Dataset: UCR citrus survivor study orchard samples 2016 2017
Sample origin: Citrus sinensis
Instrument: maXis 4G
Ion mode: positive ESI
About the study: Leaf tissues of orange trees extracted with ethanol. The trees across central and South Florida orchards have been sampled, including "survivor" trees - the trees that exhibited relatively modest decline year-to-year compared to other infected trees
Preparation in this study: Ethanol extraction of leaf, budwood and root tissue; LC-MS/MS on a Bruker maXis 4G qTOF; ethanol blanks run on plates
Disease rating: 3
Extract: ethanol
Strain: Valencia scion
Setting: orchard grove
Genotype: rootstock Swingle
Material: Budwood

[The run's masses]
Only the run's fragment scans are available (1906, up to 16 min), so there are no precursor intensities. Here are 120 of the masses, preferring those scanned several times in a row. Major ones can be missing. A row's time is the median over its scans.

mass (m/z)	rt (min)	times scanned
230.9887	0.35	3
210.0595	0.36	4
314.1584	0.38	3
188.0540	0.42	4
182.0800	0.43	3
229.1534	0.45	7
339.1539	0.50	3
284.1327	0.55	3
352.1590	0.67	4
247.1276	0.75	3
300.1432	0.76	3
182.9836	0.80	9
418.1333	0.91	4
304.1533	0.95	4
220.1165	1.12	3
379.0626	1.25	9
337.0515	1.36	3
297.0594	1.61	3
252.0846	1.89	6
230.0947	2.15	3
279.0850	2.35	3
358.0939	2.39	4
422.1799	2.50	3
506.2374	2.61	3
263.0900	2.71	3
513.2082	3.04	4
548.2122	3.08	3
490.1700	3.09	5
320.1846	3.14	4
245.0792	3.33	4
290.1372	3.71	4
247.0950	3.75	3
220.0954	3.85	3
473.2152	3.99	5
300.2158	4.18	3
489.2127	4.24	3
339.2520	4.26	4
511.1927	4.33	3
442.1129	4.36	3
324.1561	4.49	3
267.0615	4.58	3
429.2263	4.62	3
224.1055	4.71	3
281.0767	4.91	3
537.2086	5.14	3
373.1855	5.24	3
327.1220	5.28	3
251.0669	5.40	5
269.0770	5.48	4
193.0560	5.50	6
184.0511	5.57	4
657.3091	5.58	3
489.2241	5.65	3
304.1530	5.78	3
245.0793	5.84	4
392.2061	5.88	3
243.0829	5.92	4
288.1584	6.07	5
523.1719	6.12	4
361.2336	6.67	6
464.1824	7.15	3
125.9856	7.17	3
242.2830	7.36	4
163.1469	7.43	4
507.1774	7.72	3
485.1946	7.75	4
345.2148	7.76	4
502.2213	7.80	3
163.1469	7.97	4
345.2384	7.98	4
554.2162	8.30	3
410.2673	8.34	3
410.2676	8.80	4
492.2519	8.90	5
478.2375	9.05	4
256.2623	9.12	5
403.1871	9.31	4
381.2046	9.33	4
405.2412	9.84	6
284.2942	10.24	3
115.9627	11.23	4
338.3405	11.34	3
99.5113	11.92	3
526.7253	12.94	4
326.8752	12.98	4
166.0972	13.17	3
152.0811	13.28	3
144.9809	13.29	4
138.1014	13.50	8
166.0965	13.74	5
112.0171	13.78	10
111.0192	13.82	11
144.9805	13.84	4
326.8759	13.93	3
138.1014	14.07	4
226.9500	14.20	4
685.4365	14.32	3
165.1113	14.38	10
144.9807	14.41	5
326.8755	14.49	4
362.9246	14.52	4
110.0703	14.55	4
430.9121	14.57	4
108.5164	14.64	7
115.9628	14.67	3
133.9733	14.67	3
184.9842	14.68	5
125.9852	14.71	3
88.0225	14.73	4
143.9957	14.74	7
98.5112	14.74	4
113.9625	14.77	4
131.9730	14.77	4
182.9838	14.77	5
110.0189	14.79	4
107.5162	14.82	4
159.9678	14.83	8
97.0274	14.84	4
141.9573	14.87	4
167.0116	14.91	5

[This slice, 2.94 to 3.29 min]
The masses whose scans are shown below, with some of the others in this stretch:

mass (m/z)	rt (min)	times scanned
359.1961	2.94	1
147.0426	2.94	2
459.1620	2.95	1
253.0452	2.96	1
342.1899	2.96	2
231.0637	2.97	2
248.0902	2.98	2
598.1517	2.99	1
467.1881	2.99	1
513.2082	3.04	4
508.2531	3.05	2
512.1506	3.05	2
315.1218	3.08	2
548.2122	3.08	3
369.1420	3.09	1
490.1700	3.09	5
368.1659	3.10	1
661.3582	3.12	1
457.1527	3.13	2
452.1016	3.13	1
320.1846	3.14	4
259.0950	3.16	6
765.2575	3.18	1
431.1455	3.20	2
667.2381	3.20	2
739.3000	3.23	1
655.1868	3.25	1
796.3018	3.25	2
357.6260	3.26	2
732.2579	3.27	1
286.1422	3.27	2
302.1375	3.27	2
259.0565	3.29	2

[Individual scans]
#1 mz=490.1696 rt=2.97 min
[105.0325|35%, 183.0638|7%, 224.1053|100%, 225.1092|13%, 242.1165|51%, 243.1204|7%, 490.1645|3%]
Best ion formula, uncertain: C24H28NO10+. Estimated probability 0.77.
Peaks: m/z 105.0325 C7H5O+ | m/z 183.0638 C9H11O4+ | m/z 224.1053 C15H14NO+ | m/z 242.1165 C15H16NO2+ | m/z 490.1645 precursor

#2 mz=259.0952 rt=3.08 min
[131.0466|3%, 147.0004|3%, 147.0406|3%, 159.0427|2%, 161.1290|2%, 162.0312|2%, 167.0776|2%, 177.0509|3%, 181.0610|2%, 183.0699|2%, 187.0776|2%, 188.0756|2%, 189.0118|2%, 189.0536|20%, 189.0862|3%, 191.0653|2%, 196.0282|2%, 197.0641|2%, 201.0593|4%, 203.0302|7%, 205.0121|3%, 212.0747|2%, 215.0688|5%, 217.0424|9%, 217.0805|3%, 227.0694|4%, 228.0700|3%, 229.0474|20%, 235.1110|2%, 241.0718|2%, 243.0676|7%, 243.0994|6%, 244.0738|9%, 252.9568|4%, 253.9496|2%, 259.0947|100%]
Best ion formula, uncertain: C15H15O4+.

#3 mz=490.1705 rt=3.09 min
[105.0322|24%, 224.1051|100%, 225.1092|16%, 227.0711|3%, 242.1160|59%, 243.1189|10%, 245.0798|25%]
Best ion formula, uncertain: C24H28NO10+. Estimated probability 0.77.
Peaks: m/z 105.0322 C7H5O+ | m/z 224.1051 C15H14NO+ | m/z 242.1160 C15H16NO2+ | m/z 245.0798 C14H13O4+

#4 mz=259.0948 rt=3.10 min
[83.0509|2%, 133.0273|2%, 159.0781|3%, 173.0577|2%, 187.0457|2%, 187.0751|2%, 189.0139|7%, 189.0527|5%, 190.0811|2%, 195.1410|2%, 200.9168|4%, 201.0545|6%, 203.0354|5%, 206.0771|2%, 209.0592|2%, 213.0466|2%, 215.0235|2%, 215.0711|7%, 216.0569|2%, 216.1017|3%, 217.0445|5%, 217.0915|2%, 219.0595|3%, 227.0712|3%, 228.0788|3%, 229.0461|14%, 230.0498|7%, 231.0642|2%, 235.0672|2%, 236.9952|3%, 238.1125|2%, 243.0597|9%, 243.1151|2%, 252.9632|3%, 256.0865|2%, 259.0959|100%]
Composition C15H15O4+; not identified further. A better scan would help confirm this.

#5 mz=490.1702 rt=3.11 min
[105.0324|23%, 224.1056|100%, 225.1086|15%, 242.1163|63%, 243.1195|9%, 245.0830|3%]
Best ion formula, uncertain: C24H28NO10+. Estimated probability 0.77.
Peaks: m/z 105.0324 C7H5O+ | m/z 224.1056 C15H14NO+ | m/z 242.1163 C15H16NO2+

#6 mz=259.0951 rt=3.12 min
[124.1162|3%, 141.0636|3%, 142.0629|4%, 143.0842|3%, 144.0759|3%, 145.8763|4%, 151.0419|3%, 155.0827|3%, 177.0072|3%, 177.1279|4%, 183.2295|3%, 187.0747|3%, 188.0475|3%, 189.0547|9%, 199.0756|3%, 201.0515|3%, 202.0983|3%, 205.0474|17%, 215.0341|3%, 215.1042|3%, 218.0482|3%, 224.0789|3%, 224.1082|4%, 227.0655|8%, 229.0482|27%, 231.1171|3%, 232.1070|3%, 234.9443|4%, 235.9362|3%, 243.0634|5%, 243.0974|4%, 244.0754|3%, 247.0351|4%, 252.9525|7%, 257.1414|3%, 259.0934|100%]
Best ion formula, uncertain: C15H15O4+. Estimated probability 0.71.
Peaks: m/z 143.0842 C11H11+ | m/z 187.0747 C12H11O2+ | m/z 189.0547 C11H9O3+ | m/z 199.0756 C13H11O2+ | m/z 201.0515 C12H9O3+ | m/z 205.0474 C11H9O4+ | m/z 215.0341 C12H7O4+ | m/z 215.1042 C14H15O2+ | m/z 229.0482 C13H9O4+ | m/z 243.0634 C14H11O4+ | m/z 259.0934 precursor
Possible structures for C15H14O4 [M+H]+ (probability): 5-Methoxyseselin, COc1cc2c(c3oc(=O)ccc13)C=CC(C)(C)O2: 10% | 4-methoxy-8,8-dimethylpyrano[2,3-f]chromen-2-one, COc1cc(=O)oc2c3c(ccc12)OC(C)(C)C=C3: 6% | Xanthoxyletin, COc1c2c(cc3oc(=O)ccc13)OC(C)(C)C=C2: 4% | other: 80%

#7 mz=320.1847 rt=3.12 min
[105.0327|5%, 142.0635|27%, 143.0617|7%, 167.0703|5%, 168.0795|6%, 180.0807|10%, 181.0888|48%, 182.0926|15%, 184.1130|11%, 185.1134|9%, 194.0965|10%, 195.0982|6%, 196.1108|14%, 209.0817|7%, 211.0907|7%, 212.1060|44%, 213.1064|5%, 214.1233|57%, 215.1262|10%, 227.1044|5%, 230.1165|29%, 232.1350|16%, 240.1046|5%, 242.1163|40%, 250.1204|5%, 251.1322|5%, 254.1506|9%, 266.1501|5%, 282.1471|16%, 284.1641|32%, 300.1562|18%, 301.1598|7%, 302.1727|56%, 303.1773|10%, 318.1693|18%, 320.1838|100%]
Ion C18H26NO4+, likely [M+H]+ of C18H25NO4; structure open.

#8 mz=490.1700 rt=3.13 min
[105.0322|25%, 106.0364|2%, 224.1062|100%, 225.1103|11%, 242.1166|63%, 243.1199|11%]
Best ion formula, uncertain: C24H28NO10+. Estimated probability 0.77.
Peaks: m/z 105.0322 C7H5O+ | m/z 224.1062 C15H14NO+ | m/z 242.1166 C15H16NO2+

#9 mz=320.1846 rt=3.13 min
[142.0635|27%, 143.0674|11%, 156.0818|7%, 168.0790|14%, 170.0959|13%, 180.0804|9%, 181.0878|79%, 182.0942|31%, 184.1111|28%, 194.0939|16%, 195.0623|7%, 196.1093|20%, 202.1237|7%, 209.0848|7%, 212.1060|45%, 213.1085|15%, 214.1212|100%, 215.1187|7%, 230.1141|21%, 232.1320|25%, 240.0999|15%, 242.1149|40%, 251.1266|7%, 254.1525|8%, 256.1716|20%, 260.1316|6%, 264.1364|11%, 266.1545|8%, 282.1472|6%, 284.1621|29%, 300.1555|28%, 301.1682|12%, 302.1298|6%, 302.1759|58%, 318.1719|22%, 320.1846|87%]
Ion C18H26NO4+, likely [M+H]+ of C18H25NO4; structure open. Estimated probability 0.96. Class: Indoles and derivatives.
Peaks: m/z 142.0635 C10H8N+ | m/z 168.0790 C12H10N+ | m/z 170.0959 C12H12N+ | m/z 184.1111 C13H14N+ | m/z 195.0623 C10H11O4+ | m/z 214.1212 C14H16NO+ | m/z 230.1141 C14H16NO2+ | m/z 232.1320 C14H18NO2+ | m/z 240.0999 C15H14NO2+ | m/z 242.1149 C15H16NO2+ | m/z 251.1266 C14H19O4+ | m/z 254.1525 C17H20NO+ | m/z 284.1621 C18H22NO2+ | m/z 320.1846 precursor

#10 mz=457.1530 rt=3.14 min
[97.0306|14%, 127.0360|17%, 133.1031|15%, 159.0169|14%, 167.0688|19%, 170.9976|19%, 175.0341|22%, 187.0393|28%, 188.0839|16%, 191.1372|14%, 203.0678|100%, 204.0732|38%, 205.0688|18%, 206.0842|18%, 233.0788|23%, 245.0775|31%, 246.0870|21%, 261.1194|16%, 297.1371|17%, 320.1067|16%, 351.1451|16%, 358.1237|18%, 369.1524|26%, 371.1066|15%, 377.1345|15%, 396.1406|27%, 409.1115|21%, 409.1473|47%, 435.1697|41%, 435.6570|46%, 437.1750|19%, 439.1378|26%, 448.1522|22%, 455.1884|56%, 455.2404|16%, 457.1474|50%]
Neutral losses: H2O to 439.1378, CH4S to 409.1473. No formula scored well. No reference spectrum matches.

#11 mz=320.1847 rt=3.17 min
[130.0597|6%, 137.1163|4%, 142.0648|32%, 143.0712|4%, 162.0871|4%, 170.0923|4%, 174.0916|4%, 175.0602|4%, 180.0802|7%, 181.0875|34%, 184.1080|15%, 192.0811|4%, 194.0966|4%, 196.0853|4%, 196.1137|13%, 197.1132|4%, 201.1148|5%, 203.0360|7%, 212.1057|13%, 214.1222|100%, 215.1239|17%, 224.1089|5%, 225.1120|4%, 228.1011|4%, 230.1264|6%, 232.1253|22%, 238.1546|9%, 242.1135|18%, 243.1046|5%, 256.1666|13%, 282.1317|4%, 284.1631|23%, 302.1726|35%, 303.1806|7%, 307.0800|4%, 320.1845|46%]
Ion C18H26NO4+, likely [M+H]+ of C18H25NO4; structure open. Estimated probability 0.93. Class: Indoles and derivatives.
Peaks: m/z 142.0648 C10H8N+ | m/z 214.1222 C14H16NO+ | m/z 256.1666 C17H22NO+ | m/z 284.1631 C18H22NO2+ | m/z 302.1726 C18H24NO3+ | m/z 320.1845 precursor

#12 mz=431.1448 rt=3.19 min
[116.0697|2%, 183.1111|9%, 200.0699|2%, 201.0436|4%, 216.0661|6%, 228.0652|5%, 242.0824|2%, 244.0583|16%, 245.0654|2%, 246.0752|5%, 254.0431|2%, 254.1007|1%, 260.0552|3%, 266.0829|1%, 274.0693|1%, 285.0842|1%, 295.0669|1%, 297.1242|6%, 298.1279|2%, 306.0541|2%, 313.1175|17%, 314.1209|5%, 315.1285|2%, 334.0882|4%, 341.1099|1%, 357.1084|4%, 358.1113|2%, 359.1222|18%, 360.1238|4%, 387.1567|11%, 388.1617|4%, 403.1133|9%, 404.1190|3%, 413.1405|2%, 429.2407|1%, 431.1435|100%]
Neutral losses: C2H4 to 403.1133, C8H13NO5 to 228.0652. Fragments with one fitting formula: 116.0697 C5H10NO2+. No formula scored well. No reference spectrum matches.

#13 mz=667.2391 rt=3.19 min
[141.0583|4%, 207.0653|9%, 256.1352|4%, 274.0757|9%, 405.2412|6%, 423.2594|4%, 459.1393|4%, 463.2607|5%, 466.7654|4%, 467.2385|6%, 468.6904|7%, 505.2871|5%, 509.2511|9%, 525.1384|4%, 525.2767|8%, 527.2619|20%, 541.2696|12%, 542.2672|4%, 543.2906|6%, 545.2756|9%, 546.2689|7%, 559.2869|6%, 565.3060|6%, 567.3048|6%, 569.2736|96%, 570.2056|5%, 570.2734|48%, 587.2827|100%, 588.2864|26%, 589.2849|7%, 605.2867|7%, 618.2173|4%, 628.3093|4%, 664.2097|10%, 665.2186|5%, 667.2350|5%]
Best ion formula, uncertain: C30H44NaO13S+. A better scan would help confirm this. Estimated probability 0.75.
Peaks: m/z 459.1393 C22H28NaO7S+ | m/z 525.2767 C29H42NaO7+ | m/z 541.2696 C29H42NaO8+ | m/z 543.2906 C29H44NaO8+ | m/z 559.2869 C29H44NaO9+ | m/z 587.2827 C30H44NaO10+ | m/z 667.2350 precursor

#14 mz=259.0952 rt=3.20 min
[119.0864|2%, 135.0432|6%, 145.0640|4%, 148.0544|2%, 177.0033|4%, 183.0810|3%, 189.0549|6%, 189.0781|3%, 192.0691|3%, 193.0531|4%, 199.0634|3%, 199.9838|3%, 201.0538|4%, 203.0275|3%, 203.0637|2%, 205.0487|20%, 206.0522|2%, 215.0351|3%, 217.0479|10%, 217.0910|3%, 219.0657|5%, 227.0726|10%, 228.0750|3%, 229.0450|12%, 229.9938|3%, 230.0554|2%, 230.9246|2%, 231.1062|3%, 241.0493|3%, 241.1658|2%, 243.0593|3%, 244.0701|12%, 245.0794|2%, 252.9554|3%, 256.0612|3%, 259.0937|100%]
Ion C15H15O4+, likely [M+H]+ of C15H14O4; structure open.

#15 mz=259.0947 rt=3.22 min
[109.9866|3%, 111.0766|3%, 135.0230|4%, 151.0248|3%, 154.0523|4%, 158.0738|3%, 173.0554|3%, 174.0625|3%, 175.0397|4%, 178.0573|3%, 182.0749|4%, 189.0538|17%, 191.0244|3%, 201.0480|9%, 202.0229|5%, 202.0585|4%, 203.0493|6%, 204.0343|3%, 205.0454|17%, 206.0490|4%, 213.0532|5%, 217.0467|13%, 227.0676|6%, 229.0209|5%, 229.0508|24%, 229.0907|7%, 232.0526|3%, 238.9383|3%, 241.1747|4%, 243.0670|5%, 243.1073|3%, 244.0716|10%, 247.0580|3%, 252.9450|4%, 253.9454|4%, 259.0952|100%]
Best ion formula, uncertain: C15H15O4+.

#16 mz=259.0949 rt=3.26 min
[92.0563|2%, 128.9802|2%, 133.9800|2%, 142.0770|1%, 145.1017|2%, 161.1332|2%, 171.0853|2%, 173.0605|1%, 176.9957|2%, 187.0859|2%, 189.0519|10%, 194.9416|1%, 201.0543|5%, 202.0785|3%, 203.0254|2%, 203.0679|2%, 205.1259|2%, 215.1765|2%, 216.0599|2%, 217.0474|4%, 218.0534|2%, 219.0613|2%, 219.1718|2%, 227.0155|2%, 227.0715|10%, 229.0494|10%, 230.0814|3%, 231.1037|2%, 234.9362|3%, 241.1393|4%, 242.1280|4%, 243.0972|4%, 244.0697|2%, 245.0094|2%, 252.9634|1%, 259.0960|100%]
Best ion formula, uncertain: C15H15O4+.

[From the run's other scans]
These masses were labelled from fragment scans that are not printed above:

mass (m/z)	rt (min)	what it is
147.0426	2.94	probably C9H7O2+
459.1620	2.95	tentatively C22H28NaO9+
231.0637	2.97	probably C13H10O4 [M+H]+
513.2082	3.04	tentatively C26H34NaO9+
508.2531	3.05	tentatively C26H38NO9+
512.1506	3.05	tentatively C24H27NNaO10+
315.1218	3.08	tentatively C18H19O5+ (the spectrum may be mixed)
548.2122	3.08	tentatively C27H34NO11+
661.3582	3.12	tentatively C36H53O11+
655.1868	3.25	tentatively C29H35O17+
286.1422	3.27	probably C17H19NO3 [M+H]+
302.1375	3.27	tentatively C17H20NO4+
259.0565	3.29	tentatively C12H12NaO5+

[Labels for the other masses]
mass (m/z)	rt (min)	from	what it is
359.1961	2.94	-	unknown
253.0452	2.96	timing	probably [M+Na]+ of the molecule that gives 231.0637 (C13H10O4)
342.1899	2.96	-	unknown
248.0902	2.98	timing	probably [M+NH4]+ of the molecule that gives 231.0637 (C13H10O4)
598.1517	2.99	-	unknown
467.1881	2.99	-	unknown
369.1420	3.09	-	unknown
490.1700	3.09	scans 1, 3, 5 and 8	tentatively C24H28NO10+
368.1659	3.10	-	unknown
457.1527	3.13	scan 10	unknown
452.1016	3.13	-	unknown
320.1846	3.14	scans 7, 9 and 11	probably C18H25NO4 [M+H]+
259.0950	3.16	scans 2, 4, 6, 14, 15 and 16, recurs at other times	probably C15H14O4 [M+H]+ (perhaps background, or a peak's tail)
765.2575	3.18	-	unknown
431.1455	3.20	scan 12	unknown
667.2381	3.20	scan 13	tentatively C30H44NaO13S+
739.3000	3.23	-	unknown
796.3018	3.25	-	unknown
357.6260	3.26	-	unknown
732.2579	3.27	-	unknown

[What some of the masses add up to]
- At 2.97 min, 3 masses probably come from one molecule, C13H10O4: 231.0637 [M+H]+, 253.0452 [M+Na]+ and 248.0902 [M+NH4]+.